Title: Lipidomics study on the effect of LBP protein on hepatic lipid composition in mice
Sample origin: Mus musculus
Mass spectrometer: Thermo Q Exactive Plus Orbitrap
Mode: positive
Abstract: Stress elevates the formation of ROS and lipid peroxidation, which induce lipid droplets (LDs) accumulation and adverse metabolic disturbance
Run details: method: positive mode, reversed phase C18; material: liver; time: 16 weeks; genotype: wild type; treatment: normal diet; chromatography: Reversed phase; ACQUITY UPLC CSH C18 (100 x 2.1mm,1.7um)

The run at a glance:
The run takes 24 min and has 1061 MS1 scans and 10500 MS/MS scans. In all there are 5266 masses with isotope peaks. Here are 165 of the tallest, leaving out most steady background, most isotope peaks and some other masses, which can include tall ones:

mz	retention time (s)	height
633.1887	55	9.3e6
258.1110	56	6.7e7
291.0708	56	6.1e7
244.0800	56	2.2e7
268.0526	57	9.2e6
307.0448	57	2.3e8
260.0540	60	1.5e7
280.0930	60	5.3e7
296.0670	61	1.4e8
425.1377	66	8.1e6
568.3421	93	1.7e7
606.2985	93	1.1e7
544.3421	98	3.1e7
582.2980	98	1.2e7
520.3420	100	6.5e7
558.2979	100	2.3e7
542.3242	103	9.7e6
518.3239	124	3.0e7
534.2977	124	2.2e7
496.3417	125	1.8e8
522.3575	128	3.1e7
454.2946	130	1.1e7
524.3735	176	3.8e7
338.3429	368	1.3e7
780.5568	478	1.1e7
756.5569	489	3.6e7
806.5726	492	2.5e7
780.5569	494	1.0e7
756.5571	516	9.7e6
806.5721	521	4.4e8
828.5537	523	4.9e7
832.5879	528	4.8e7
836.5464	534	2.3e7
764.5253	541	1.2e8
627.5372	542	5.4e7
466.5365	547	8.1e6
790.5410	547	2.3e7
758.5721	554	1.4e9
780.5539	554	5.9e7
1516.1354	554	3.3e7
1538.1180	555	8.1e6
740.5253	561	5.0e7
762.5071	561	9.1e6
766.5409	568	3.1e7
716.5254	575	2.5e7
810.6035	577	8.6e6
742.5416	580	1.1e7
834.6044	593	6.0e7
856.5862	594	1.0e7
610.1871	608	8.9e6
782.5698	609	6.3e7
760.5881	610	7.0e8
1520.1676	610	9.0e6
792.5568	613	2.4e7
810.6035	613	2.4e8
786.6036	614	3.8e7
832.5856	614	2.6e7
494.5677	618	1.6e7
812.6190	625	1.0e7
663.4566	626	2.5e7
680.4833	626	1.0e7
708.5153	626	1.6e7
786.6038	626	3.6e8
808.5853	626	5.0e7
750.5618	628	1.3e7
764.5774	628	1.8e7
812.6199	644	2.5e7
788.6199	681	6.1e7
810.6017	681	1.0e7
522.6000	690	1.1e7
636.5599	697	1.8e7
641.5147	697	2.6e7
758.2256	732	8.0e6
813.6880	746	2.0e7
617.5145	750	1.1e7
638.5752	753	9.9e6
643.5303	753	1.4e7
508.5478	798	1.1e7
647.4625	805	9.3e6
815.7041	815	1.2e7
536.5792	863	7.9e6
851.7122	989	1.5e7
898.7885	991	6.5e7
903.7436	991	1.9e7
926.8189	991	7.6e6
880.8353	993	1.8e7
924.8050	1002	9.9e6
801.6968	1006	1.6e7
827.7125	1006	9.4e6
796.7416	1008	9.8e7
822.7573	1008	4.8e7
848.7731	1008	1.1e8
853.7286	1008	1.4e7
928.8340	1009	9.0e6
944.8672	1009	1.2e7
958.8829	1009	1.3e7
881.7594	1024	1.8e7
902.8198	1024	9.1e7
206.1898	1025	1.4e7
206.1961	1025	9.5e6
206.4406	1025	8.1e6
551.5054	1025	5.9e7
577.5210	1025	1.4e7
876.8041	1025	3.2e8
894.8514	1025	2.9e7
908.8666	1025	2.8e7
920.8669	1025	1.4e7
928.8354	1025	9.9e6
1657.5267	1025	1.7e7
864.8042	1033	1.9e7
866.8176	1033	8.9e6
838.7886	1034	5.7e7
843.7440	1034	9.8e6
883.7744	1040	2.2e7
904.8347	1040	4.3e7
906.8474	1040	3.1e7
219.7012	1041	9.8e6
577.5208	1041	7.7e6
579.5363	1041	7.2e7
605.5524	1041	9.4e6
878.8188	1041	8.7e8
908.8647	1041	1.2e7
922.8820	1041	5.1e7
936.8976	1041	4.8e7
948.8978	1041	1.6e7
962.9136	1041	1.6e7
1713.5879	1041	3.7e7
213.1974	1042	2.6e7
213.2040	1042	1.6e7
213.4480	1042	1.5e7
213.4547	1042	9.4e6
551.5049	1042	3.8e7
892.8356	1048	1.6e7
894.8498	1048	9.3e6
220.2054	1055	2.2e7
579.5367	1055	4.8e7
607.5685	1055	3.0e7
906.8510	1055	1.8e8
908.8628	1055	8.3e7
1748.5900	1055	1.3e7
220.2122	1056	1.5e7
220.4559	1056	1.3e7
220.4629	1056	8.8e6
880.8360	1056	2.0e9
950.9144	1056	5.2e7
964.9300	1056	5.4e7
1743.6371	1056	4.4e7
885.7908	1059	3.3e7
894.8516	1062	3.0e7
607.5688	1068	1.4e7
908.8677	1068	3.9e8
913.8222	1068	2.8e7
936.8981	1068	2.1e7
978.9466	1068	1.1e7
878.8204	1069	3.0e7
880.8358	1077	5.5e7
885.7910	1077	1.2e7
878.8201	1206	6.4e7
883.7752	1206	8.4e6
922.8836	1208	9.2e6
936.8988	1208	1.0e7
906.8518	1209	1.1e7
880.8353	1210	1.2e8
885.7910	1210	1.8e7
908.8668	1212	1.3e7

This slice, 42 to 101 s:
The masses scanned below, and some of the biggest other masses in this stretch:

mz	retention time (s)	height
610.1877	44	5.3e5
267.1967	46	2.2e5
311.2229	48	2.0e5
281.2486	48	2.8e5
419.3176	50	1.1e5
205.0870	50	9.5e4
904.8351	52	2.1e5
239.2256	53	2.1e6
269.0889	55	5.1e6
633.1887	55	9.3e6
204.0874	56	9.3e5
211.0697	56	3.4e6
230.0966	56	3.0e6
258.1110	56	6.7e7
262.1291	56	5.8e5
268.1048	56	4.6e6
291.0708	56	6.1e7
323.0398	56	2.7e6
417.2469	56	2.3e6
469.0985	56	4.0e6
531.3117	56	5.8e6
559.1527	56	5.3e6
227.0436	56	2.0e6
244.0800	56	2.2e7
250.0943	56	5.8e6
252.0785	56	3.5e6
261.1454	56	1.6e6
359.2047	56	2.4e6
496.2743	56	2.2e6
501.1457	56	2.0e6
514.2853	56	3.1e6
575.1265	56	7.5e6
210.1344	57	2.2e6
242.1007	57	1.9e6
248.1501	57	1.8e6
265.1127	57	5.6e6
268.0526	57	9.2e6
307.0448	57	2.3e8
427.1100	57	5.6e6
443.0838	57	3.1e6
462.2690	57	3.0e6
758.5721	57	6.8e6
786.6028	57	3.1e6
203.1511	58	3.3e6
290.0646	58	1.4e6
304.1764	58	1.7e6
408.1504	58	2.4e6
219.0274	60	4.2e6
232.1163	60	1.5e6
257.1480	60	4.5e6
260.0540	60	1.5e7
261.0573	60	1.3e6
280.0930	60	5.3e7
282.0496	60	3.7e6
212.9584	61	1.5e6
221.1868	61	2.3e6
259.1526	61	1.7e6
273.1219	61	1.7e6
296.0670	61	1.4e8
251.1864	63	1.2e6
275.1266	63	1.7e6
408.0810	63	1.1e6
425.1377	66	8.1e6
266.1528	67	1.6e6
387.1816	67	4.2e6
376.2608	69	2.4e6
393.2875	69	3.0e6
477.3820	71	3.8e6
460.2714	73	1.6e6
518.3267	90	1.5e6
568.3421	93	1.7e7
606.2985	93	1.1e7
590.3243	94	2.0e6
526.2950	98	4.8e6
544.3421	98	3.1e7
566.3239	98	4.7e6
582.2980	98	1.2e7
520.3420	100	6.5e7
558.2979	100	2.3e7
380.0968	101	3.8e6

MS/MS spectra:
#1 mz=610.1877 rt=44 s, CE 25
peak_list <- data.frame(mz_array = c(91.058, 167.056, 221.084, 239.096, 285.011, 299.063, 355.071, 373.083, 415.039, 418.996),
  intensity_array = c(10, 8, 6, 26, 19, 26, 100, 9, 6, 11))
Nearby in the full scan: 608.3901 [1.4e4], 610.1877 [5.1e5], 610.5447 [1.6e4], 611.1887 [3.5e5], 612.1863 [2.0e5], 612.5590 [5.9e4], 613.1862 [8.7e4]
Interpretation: Likely siloxane background ion.

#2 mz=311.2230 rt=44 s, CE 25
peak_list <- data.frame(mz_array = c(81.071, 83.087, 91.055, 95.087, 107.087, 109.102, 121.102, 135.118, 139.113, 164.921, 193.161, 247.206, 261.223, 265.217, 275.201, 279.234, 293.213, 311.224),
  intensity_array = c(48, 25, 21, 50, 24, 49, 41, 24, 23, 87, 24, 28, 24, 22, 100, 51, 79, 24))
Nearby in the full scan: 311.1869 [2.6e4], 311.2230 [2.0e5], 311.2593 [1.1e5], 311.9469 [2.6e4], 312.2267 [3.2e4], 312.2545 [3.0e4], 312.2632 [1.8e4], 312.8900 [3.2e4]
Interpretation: Composition C18H31O4+; not identified further.
Peak assignments: 311.224 C18H31O4+ (precursor); 293.213 C18H29O3+ loss of H2O; 193.161 C13H21O+ loss of C5H10O3; 139.113 C9H15O+ loss of C9H16O3; 135.118 C10H15+ loss of C8H16O4; 121.102 C9H13+ loss of C9H18O4; 109.102 C8H13+; 107.087 C8H11+; 95.087 C7H11+; 91.055 C7H7+; 83.087 C6H11+; 81.071 C6H9+

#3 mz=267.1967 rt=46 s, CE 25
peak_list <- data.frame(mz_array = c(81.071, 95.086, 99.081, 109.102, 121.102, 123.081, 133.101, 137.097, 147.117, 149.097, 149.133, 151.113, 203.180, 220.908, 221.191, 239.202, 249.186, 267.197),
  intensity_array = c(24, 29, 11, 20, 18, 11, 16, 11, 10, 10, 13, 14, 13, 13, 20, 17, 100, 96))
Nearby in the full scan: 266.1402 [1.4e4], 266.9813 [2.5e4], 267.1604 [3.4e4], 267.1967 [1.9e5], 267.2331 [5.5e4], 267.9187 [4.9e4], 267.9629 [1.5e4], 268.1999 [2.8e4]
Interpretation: Composition C16H27O3+; not identified further.
Peak assignments: 267.197 C16H27O3+ (precursor); 249.186 C16H25O2+ loss of H2O; 239.202 C15H27O2+ loss of CO; 151.113 C10H15O+ loss of C6H12O2; 149.133 C11H17+ loss of C5H10O3; 149.097 C10H13O+ loss of C6H14O2; 147.117 C11H15+ loss of C5H12O3; 137.097 C9H13O+ loss of C7H14O2; 133.101 C10H13+ loss of C6H14O3; 123.081 C8H11O+ loss of C8H16O2; 121.102 C9H13+ loss of C7H14O3; 109.102 C8H13+ loss of C8H14O3; 99.081 C6H11O+ loss of C10H16O2; 95.086 C7H11+ loss of C9H16O3; 81.071 C6H9+ loss of C10H18O3

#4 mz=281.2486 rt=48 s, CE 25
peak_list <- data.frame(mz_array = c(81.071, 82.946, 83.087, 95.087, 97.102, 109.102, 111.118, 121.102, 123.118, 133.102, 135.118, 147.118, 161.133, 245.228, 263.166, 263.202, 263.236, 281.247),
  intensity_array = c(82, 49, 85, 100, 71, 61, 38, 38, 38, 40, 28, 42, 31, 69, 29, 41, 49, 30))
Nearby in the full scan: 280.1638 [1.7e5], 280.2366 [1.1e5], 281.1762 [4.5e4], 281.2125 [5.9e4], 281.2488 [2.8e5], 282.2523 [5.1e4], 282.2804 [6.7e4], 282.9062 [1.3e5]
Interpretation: Composition C18H33O2+; not identified further.
Peak assignments: 281.247 C18H33O2+ (precursor); 245.228 C18H29+ loss of 2 H2O; 147.118 C11H15+; 135.118 C10H15+ loss of C8H18O2; 133.102 C10H13+; 123.118 C9H15+ loss of C9H18O2; 121.102 C9H13+ loss of C9H20O2; 111.118 C8H15+ loss of C10H18O2; 109.102 C8H13+ loss of C10H20O2; 97.102 C7H13+ loss of C11H20O2; 95.087 C7H11+ loss of C11H22O2; 83.087 C6H11+ loss of C12H22O2; 81.071 C6H9+

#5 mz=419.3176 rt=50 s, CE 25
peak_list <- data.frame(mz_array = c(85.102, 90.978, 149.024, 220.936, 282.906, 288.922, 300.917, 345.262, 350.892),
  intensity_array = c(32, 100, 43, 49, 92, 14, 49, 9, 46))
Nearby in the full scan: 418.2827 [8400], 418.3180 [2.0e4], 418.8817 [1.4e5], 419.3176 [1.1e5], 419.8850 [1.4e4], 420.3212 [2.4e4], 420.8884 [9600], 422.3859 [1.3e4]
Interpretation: Composition C26H43O4+; not identified further. Much of the strong signal is not assigned to this ion. The spectrum may be mixed.

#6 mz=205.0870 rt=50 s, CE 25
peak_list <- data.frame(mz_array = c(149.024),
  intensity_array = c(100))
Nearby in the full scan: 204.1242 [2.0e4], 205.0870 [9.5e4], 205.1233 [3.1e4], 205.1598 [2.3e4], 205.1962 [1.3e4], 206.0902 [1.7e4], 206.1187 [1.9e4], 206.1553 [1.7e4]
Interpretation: Composition C12H13O3+; not identified further.
Peak assignments: 149.024 C8H5O3+ loss of C4H8

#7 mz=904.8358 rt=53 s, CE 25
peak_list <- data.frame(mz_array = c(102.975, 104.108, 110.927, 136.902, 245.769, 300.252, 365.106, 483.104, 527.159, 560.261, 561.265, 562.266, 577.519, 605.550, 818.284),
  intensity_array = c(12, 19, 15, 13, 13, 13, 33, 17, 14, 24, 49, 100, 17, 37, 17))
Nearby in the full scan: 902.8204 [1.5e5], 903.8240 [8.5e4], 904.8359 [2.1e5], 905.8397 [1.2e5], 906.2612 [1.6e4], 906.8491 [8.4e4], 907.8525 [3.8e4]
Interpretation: Best ion formula, uncertain: C57H110NO6+. Much of the strong signal is not assigned to this ion.

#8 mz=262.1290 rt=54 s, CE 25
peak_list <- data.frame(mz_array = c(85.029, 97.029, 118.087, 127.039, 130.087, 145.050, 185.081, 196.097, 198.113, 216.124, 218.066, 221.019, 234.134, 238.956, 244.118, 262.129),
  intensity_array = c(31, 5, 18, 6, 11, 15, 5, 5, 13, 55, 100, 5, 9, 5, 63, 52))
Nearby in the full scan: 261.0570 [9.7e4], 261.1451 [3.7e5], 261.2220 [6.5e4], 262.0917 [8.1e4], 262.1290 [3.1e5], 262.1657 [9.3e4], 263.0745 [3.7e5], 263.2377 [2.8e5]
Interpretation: Mass differences fit H2O to 244.118, CH2O2 to 216.124, CH2O2 + H2O to 198.113, C5H8O4 to 130.087. By mass alone: 118.087 C5H12NO2+, 85.029 C4H5O2+.

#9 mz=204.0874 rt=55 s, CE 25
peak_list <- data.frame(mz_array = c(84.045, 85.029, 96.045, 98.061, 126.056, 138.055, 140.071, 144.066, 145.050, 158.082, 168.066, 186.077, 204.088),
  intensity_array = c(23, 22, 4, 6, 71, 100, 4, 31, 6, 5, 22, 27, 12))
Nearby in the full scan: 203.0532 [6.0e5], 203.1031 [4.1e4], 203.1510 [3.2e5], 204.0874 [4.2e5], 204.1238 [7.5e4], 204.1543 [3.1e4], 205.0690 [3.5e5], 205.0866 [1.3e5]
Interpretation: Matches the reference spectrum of N-acetylglucosamine. Formula C8H15NO6, ion [M+H-H2O]+, structure CC(=O)NC1C(O)OC(CO)C(O)C1O. Alternative with the same formula: N-Acetyl-D-Mannosamine (CC(O)=NC(C=O)C(O)C(O)C(O)CO).
Peak assignments: 204.088 C8H14NO5+ (precursor); 168.066 C8H10NO3+ loss of 2 H2O; 144.066 C6H10NO3+ loss of C2H4O2; 138.055 C7H8NO2+; 126.056 C6H8NO2+ loss of C2H6O3; 98.061 C5H8NO+ loss of C3H6O4; 96.045 C5H6NO+ loss of C3H8O4; 84.045 C4H6NO+ loss of C4H8O4

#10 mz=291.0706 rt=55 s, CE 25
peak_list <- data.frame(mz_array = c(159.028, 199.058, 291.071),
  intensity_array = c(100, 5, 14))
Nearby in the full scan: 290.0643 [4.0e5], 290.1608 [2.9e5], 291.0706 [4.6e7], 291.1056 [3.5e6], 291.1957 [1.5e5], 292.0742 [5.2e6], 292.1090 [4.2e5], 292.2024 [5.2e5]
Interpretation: [M+Na]+ of C10H12N4O5, probably Inosine, O=c1nc[nH]c2c1ncn2C1OC(CO)C(O)C1O. Another ion of the same compound would help confirm this.

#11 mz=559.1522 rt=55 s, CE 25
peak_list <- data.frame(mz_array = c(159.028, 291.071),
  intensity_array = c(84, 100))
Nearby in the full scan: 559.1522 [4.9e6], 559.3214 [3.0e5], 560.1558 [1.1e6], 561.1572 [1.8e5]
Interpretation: Elutes with scan 10, and together they fit one molecule, C10H12N4O5, as [M+Na]+ there and [2M+Na]+ here. The ion is then C20H24N8NaO10+.

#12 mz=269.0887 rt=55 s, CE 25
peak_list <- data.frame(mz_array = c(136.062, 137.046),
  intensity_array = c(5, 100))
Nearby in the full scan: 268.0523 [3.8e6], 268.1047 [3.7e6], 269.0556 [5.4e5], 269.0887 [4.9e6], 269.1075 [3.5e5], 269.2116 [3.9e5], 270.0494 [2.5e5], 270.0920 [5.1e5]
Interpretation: Elutes with scan 10, and the two masses fit one molecule, C10H12N4O5, as [M+Na]+ there and [M+H]+ here. C10H12N4O5, seen as [M+H]+; assigned to Inosine, O=c1nc[nH]c2c1ncn2C1OC(CO)C(O)C1O. Class: Purine nucleosides.
Ranked candidates for C10H12N4O5 [M+H]+: Inosine, O=c1nc[nH]c2c1ncn2C1OC(CO)C(O)C1O 0.91; not listed 0.09
Peak assignments: 137.046 C5H5N4O+ from *n1cnc2c(=O)nc[nH]c21; 136.062 C4H10NO4+ loss of C6H3N3O

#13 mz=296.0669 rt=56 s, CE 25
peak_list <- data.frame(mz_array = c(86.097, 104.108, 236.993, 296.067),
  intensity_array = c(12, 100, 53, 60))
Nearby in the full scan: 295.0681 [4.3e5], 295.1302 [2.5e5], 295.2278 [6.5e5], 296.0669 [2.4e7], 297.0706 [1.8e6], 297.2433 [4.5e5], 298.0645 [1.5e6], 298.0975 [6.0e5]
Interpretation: C8H20NO6P, seen as [M+K]+; assigned to Glycero-3-phosphocholine, C[N+](C)(C)CCOP(=O)([O-])OCC(O)CO.
Ranked candidates for C8H20NO6P [M+K]+: Glycero-3-phosphocholine, C[N+](C)(C)CCOP(=O)([O-])OCC(O)CO 0.95; not listed 0.05
Peak assignments: 296.067 C8H20KNO6P+ (precursor); 104.108 C5H14NO+ choline; 86.097 C5H12N+

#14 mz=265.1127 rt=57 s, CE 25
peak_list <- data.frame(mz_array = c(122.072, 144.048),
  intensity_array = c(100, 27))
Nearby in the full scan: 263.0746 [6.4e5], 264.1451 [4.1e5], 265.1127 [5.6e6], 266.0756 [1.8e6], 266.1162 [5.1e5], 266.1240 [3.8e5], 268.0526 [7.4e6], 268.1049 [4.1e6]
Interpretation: Composition C12H17N4OS+; not identified further.
Peak assignments: 144.048 C6H10NOS+ loss of C6H7N3; 122.072 C6H8N3+ loss of C6H9NOS

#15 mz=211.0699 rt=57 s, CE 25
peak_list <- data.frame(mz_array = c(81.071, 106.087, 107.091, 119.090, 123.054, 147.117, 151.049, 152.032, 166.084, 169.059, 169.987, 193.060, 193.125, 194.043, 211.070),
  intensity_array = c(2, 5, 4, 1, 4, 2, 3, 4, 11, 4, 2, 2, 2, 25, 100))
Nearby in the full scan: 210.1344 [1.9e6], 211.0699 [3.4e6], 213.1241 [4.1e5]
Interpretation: [M+Na]+ of C7H12N2O4, probably Aceglutamide, CC(=O)NC(CCC(N)=O)C(=O)O. Class: Carboxylic acids and derivatives.
Ranked candidates for C7H12N2O4 [M+Na]+: Aceglutamide, CC(=O)NC(CCC(N)=O)C(=O)O 0.90; not listed 0.10
Peak assignments: 211.070 C7H12N2NaO4+ (precursor); 194.043 C7H9NNaO4+ loss of NH3; 193.060 C7H10N2NaO3+ loss of H2O; 152.032 C5H7NNaO3+ loss of C2H5NO; 151.049 C5H8N2NaO2+ loss of C2H4O2; 123.054 C4H8N2NaO+ loss of C3H4O3; 106.087 C4H12NO2+ loss of C3NNaO2; 81.071 C6H9+ loss of CH3N2NaO4

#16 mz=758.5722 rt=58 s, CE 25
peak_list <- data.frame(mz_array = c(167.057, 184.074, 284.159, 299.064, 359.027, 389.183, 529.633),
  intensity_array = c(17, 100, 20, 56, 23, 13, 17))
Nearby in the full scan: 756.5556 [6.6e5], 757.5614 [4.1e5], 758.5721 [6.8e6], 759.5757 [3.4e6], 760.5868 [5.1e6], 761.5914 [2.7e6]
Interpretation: Level 3: PC 34:2 | C42H80NO8P | [M+H]+.

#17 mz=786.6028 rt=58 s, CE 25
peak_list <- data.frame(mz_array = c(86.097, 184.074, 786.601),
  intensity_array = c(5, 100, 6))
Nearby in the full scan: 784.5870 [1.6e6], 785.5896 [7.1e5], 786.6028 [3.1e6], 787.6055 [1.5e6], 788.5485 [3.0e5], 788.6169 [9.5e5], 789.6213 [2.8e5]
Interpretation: PC 36:2, C44H84NO8P, [M+H]+; phosphatidylcholine by its class-specific fragments. Only the total of carbons and double bonds is known.
Peak assignments: 786.601 C44H85NO8P+ (precursor); 184.074 C5H15NO4P+; 86.097 C5H12N+

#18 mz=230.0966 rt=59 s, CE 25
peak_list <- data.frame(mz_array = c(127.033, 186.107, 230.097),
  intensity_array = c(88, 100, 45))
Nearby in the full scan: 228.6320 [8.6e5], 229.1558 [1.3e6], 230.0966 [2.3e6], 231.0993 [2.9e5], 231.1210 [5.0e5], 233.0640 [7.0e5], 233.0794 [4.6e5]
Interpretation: [M+H]+, C9H15N3O2S, C[N+](C)(C)C(Cc1c[nH]c(=S)[nH]1)C(=O)[O-], Ergothioneine [level 2].
Peak assignments: 230.097 C9H16N3O2S+ (precursor); 186.107 C8H16N3S+ loss of CO2; 127.033 C5H7N2S+ loss of C4H9NO2

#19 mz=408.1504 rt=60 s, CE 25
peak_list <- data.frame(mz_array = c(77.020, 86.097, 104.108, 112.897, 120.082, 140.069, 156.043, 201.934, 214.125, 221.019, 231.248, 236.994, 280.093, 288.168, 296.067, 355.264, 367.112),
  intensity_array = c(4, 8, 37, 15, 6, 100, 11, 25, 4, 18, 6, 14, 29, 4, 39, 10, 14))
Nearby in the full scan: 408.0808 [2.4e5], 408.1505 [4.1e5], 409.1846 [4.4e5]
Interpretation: By mass alone: 120.082 C8H10N+, 104.108 C5H14NO+, 86.097 C5H12N+.

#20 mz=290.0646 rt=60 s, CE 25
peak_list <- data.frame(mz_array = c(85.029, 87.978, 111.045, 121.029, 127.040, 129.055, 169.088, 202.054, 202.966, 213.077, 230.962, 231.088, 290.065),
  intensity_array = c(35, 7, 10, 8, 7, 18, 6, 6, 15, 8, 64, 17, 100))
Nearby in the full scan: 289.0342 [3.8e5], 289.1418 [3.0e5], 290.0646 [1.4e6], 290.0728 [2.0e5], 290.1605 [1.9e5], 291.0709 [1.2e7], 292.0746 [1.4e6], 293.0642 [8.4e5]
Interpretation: By mass alone: 127.040 C6H7O3+, 111.045 C6H7O2+, 85.029 C4H5O2+.

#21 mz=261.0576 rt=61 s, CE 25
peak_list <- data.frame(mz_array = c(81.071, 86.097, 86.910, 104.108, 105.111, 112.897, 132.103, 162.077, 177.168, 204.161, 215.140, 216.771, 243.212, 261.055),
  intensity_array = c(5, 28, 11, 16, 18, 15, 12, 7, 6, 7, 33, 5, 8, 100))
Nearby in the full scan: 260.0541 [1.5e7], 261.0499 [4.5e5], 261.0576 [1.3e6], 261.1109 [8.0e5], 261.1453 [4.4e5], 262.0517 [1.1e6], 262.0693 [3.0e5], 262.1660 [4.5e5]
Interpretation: No annotation. The spectrum may be mixed.

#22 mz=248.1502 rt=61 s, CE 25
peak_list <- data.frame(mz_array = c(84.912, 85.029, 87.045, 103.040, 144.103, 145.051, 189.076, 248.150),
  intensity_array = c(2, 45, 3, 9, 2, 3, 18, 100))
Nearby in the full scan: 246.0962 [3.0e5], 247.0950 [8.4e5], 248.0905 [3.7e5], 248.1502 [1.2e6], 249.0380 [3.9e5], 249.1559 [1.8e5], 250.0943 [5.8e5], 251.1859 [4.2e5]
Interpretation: Fragments are those of a acylcarnitine. Mass fits CAR 4:0;O, C11H21NO5, as [M+H]+.
Peak assignments: 248.150 C11H22NO5+ (precursor); 189.076 C8H13O5+ loss of C3H9N; 145.051 C6H9O4+ loss of C5H13NO; 144.103 C7H14NO2+ loss of C4H8O3; 103.040 C4H7O3+ loss of C7H15NO2; 87.045 C4H7O2+ loss of C7H15NO3; 85.029 C4H5O2+ loss of C7H17NO3

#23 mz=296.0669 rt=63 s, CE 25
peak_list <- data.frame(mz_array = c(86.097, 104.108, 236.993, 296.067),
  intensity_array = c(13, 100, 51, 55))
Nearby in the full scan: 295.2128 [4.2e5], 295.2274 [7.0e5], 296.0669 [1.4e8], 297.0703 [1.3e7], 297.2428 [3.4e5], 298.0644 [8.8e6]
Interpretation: C8H20NO6P, seen as [M+K]+; assigned to Glycero-3-phosphocholine, C[N+](C)(C)CCOP(=O)([O-])OCC(O)CO.
Ranked candidates for C8H20NO6P [M+K]+: Glycero-3-phosphocholine, C[N+](C)(C)CCOP(=O)([O-])OCC(O)CO 0.95; not listed 0.05
Peak assignments: 296.067 C8H20KNO6P+ (precursor); 104.108 C5H14NO+ choline; 86.097 C5H12N+

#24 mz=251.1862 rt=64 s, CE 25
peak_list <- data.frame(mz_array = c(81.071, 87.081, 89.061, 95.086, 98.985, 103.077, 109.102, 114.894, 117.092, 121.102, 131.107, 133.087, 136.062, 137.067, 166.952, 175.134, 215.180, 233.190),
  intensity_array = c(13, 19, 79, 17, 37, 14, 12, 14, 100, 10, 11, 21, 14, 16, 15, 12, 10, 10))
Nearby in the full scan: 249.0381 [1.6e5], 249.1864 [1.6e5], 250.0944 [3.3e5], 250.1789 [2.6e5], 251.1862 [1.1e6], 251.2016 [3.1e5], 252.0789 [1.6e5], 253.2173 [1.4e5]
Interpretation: C12H27O5+; most likely C12H26O5 as [M+H]+. No structure assigned. Class: Organooxygen compounds.
Peak assignments: 175.134 C9H19O3+ loss of C3H8O2; 133.087 C6H13O3+ loss of C6H14O2; 131.107 C7H15O2+ loss of C5H12O3; 121.102 C9H13+; 117.092 C6H13O2+ loss of C6H14O3; 109.102 C8H13+; 103.077 C5H11O2+ loss of C7H16O3; 95.086 C7H11+; 89.061 C4H9O2+ loss of C8H18O3; 87.081 C5H11O+ loss of C7H16O4; 81.071 C6H9+

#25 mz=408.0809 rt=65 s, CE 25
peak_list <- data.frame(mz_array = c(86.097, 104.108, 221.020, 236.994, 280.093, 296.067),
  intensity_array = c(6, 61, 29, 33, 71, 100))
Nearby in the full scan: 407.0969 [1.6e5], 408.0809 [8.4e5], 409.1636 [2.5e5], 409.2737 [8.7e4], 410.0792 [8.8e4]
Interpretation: By mass alone: 104.108 C5H14NO+, 86.097 C5H12N+.

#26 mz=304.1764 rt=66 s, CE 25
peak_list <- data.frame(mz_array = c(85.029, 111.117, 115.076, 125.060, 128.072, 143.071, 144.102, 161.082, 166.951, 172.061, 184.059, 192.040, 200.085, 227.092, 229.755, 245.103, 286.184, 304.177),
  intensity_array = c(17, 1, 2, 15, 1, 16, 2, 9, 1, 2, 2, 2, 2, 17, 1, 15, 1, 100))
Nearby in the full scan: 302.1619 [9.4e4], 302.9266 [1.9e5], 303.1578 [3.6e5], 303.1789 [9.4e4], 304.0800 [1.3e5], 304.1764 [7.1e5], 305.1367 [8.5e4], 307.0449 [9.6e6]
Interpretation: Level 3: CAR 7:1;O2 | C14H25NO6 | [M+H]+. The places of the oxygens and of any double bond are not determined.
Peak assignments: 304.177 C14H26NO6+ (precursor); 245.103 C11H17O6+ loss of C3H9N; 227.092 C11H15O5+; 161.082 C7H13O4+ loss of C7H13NO2; 144.102 C7H14NO2+ loss of C7H12O4; 143.071 C7H11O3+ loss of C7H15NO3; 128.072 C6H10NO2+ loss of C8H16O4; 125.060 C7H9O2+ loss of C7H17NO4; 115.076 C6H11O2+ loss of C8H15NO4; 111.117 C8H15+ loss of C6H11NO6; 85.029 C4H5O2+

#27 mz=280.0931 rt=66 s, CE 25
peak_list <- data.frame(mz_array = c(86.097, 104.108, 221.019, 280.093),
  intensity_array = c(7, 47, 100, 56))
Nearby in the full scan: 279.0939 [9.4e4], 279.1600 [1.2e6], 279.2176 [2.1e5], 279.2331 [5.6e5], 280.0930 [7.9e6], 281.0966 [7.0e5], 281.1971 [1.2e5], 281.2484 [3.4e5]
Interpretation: Comes out with scan 13, and together they fit one molecule, C8H20NO6P, as [M+K]+ there and [M+Na]+ here. C8H20NO6P, seen as [M+Na]+; assigned to Glycero-3-phosphocholine, C[N+](C)(C)CCOP(=O)([O-])OCC(O)CO. Class: Glycerophospholipids.
Ranked candidates for C8H20NO6P [M+Na]+: Glycero-3-phosphocholine, C[N+](C)(C)CCOP(=O)([O-])OCC(O)CO 0.98; not listed 0.02
Peak assignments: 280.093 C8H20NNaO6P+ (precursor); 221.019 C5H11NaO6P+ from *CCOP(=O)([O-])OCC(O)CO; 104.108 C5H14NO+ choline; 86.097 C5H12N+ loss of C3H8NaO6P

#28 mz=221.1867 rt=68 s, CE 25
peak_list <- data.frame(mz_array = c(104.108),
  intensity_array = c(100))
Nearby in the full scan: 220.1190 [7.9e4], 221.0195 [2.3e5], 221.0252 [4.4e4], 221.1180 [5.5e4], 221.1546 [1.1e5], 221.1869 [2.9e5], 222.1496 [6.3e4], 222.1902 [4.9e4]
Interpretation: Best ion formula, uncertain: C10H25N2O3+. A better scan would help confirm this. The spectrum may be mixed.
Peak assignments: 104.108 C5H14NO+ loss of C5H11NO2

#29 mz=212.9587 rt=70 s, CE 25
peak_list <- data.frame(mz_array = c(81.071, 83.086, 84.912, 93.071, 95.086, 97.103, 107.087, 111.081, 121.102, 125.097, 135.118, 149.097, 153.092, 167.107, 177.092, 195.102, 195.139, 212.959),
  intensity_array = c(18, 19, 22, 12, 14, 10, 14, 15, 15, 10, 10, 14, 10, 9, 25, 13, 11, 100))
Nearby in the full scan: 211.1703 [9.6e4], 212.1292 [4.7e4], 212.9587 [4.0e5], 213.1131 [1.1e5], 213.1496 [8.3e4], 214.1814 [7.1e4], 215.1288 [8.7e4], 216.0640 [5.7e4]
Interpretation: No confident match or formula.

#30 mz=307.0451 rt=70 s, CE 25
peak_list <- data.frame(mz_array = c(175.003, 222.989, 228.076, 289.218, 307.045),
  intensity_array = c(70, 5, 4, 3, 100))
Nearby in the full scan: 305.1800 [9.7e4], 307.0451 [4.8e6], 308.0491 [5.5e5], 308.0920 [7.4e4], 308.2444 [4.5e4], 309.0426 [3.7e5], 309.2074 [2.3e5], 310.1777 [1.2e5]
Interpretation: This mass peaks at the same time as that of scan 10, and together they fit one molecule, C10H12N4O5, as [M+Na]+ there and [M+K]+ here. Tentatively Inosine, O=c1nc[nH]c2c1ncn2C1OC(CO)C(O)C1O or a related isomer (C10H12N4O5, [M+K]+). Another ion of the same compound would help confirm this.
Peak assignments: 307.045 C10H12KN4O5+ (precursor); 175.003 C5H4KN4O+ loss of C5H8O4

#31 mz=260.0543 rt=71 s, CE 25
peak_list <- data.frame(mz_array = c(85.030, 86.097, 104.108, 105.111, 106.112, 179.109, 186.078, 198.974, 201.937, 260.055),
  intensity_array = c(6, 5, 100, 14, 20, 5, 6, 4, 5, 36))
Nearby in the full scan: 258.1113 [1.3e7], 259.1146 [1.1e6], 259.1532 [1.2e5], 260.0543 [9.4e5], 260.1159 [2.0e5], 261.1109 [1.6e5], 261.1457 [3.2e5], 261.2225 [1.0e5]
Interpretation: Composition C11H11NNaO5+; not identified further. Another ion of the same compound would help confirm this. Much of the strong signal is not assigned to this ion.

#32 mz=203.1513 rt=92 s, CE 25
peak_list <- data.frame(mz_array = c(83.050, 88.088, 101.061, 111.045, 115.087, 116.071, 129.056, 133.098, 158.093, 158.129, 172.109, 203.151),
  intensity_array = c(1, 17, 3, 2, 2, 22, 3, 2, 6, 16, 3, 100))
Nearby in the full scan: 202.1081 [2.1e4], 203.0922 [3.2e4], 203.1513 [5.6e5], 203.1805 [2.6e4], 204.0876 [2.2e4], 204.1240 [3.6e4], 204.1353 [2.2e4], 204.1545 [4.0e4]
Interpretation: [M+H]+ of C8H18N4O2; best candidate, uncertain: Symmetric dimethylarginine, CN=C(NC)NCCCC(N)C(=O)O. Class: Carboxylic acids and derivatives.
Ranked candidates for C8H18N4O2 [M+H]+: Symmetric dimethylarginine, CN=C(NC)NCCCC(N)C(=O)O 0.51; N,N-dimethylarginine, [H]N=C(NCCCC(N)C(=O)O)N(C)C 0.12; not listed 0.37
Peak assignments: 203.151 C8H19N4O2+ (precursor); 172.109 C7H14N3O2+ loss of CH5N; 158.129 C7H16N3O+ loss of CH3NO; 158.093 C6H12N3O2+ loss of C2H7N; 133.098 C5H13N2O2+ loss of C3H6N2; 116.071 C5H10NO2+ loss of C3H9N3; 115.087 C5H11N2O+ loss of C3H8N2O; 111.045 C6H7O2+; 101.061 C5H9O2+ loss of C3H10N4; 88.088 C3H10N3+ loss of C5H9NO2; 83.050 C5H7O+ loss of C3H12N4O

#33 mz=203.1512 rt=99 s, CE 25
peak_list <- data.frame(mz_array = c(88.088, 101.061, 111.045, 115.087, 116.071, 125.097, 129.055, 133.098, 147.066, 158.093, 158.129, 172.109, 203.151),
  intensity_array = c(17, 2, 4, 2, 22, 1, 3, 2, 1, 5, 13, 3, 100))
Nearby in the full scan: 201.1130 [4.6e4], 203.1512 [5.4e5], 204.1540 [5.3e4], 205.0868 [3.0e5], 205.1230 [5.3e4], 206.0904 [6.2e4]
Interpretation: [M+H]+ of C8H18N4O2; best candidate, uncertain: Symmetric dimethylarginine, CN=C(NC)NCCCC(N)C(=O)O.
Ranked candidates for C8H18N4O2 [M+H]+: Symmetric dimethylarginine, CN=C(NC)NCCCC(N)C(=O)O 0.51; N,N-dimethylarginine, [H]N=C(NCCCC(N)C(=O)O)N(C)C 0.12; not listed 0.37
Peak assignments: 203.151 C8H19N4O2+ (precursor); 172.109 C7H14N3O2+ loss of CH5N; 158.129 C7H16N3O+ loss of CH3NO; 158.093 C6H12N3O2+ loss of C2H7N; 133.098 C5H13N2O2+ loss of C3H6N2; 116.071 C5H10NO2+ loss of C3H9N3; 115.087 C5H11N2O+ loss of C3H8N2O; 111.045 C6H7O2+; 101.061 C5H9O2+ loss of C3H10N4; 88.088 C3H10N3+ loss of C5H9NO2

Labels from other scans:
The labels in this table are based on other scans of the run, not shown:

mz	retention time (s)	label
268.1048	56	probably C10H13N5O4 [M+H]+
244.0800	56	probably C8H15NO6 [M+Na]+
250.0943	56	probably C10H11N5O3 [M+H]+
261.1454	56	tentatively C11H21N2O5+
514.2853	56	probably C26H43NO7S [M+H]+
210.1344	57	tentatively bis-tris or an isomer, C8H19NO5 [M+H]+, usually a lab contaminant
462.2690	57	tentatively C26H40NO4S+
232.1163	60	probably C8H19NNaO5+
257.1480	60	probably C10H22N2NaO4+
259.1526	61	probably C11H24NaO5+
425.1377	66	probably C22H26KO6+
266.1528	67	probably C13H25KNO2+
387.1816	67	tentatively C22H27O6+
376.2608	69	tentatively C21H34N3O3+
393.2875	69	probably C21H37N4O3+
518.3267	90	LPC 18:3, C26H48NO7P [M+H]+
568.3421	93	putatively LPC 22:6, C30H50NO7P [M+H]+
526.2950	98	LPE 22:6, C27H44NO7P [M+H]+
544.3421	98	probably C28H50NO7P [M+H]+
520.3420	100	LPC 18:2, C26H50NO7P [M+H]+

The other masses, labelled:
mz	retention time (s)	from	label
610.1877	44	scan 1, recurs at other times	probably a siloxane background ion (perhaps background, or a peak's tail)
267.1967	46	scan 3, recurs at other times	C16H27O3+ (perhaps background, or a peak's tail)
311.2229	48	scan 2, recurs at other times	C18H31O4+ (perhaps background, or a peak's tail)
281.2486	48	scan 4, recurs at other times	C18H33O2+ (perhaps background, or a peak's tail)
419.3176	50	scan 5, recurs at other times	probably C26H43O4+ (the spectrum may be mixed) (perhaps background, or a peak's tail)
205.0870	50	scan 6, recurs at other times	C12H13O3+ (perhaps background, or a peak's tail)
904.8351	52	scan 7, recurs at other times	tentatively C57H110NO6+ (the spectrum may be mixed) (perhaps background, or a peak's tail)
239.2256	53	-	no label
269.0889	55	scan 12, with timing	probably [M+H]+ of the molecule that gives 291.0708 (likely Inosine)
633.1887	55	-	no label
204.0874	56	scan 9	putatively N-acetylglucosamine or an isomer, C8H15NO6 [M+H-H2O]+
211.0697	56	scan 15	likely Aceglutamide, C7H12N2O4 [M+Na]+
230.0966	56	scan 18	putatively Ergothioneine, C9H15N3O2S [M+H]+
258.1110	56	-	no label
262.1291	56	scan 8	no label
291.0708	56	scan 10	likely Inosine, C10H12N4O5 [M+Na]+
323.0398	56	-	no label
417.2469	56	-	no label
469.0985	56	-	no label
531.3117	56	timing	probably [M+NH4]+ of the molecule that gives 514.2853 (C26H43NO7S)
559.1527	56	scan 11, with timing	probably [2M+Na]+ of the molecule that gives 291.0708 (likely Inosine)
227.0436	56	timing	probably [M+K]+ of the molecule that gives 211.0697 (likely Aceglutamide)
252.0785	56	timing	probably [M+Na]+ of the molecule that gives 230.0966 (putatively Ergothioneine)
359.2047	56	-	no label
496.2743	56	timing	probably [M+H-H2O]+ of the molecule that gives 514.2853 (C26H43NO7S)
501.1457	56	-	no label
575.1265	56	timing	probably [2M+K]+ of the molecule that gives 291.0708 (likely Inosine)
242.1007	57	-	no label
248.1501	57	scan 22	CAR 4:0;O, C11H21NO5 [M+H]+
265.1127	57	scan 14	C12H17N4OS+
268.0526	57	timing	probably [M+K]+ of the molecule that gives 230.0966 (putatively Ergothioneine)
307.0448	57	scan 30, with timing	probably [M+K]+ of the molecule that gives 291.0708 (likely Inosine)
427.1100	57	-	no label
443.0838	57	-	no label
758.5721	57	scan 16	PC 34:2, C42H80NO8P [M+H]+
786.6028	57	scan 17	PC 36:2, C44H84NO8P [M+H]+
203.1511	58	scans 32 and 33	tentatively Symmetric dimethylarginine, C8H18N4O2 [M+H]+
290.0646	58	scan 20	no label
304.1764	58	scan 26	CAR 7:1;O2, C14H25NO6 [M+H]+
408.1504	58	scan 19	no label
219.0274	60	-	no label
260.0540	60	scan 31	probably C11H11NNaO5+ (the spectrum may be mixed)
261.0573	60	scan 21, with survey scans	probably an isotope peak of 260.0540
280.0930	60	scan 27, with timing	probably [M+Na]+ of the molecule that gives 296.0670 (Glycero-3-phosphocholine)
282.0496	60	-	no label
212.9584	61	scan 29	no label
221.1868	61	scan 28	tentatively C10H25N2O3+ (the spectrum may be mixed)
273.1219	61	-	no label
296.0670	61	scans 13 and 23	Glycero-3-phosphocholine, C8H20NO6P [M+K]+
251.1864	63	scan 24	probably C12H26O5 [M+H]+
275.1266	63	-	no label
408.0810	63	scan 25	no label
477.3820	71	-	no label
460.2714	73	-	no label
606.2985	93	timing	probably [M+K]+ of the molecule that gives 568.3421 (putatively LPC 22:6)
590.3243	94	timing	probably [M+Na]+ of the molecule that gives 568.3421 (putatively LPC 22:6)
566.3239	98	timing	probably [M+Na]+ of the molecule that gives 544.3421 (C28H50NO7P)
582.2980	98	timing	probably [M+K]+ of the molecule that gives 544.3421 (C28H50NO7P)
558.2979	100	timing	probably [M+K]+ of the molecule that gives 520.3420 (LPC 18:2)
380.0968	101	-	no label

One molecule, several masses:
- At 56 s, 5 masses probably come from one molecule, likely Inosine (C10H12N4O5): 291.0708 [M+Na]+, 269.0889 [M+H]+, 307.0448 [M+K]+, 559.1527 [2M+Na]+ and 575.1265 [2M+K]+.
- At 56 s, 2 masses probably come from one molecule, likely Aceglutamide (C7H12N2O4): 211.0697 [M+Na]+ and 227.0436 [M+K]+.
- At 56 s, 3 masses probably come from one molecule, putatively Ergothioneine (C9H15N3O2S): 230.0966 [M+H]+, 252.0785 [M+Na]+ and 268.0526 [M+K]+.
- At 56 s, 3 masses probably come from one molecule, C26H43NO7S: 514.2853 [M+H]+, 531.3117 [M+NH4]+ and 496.2743 [M+H-H2O]+.
- At 61 s, 2 masses probably come from one molecule, Glycero-3-phosphocholine (C8H20NO6P): 296.0670 [M+K]+ and 280.0930 [M+Na]+.
- At 93 s, 3 masses probably come from one molecule, putatively LPC 22:6 (C30H50NO7P): 568.3421 [M+H]+, 590.3243 [M+Na]+ and 606.2985 [M+K]+.
- At 98 s, 3 masses probably come from one molecule, C28H50NO7P: 544.3421 [M+H]+, 566.3239 [M+Na]+ and 582.2980 [M+K]+.
- At 100 s, 2 masses probably come from one molecule, LPC 18:2 (C26H50NO7P): 520.3420 [M+H]+ and 558.2979 [M+K]+.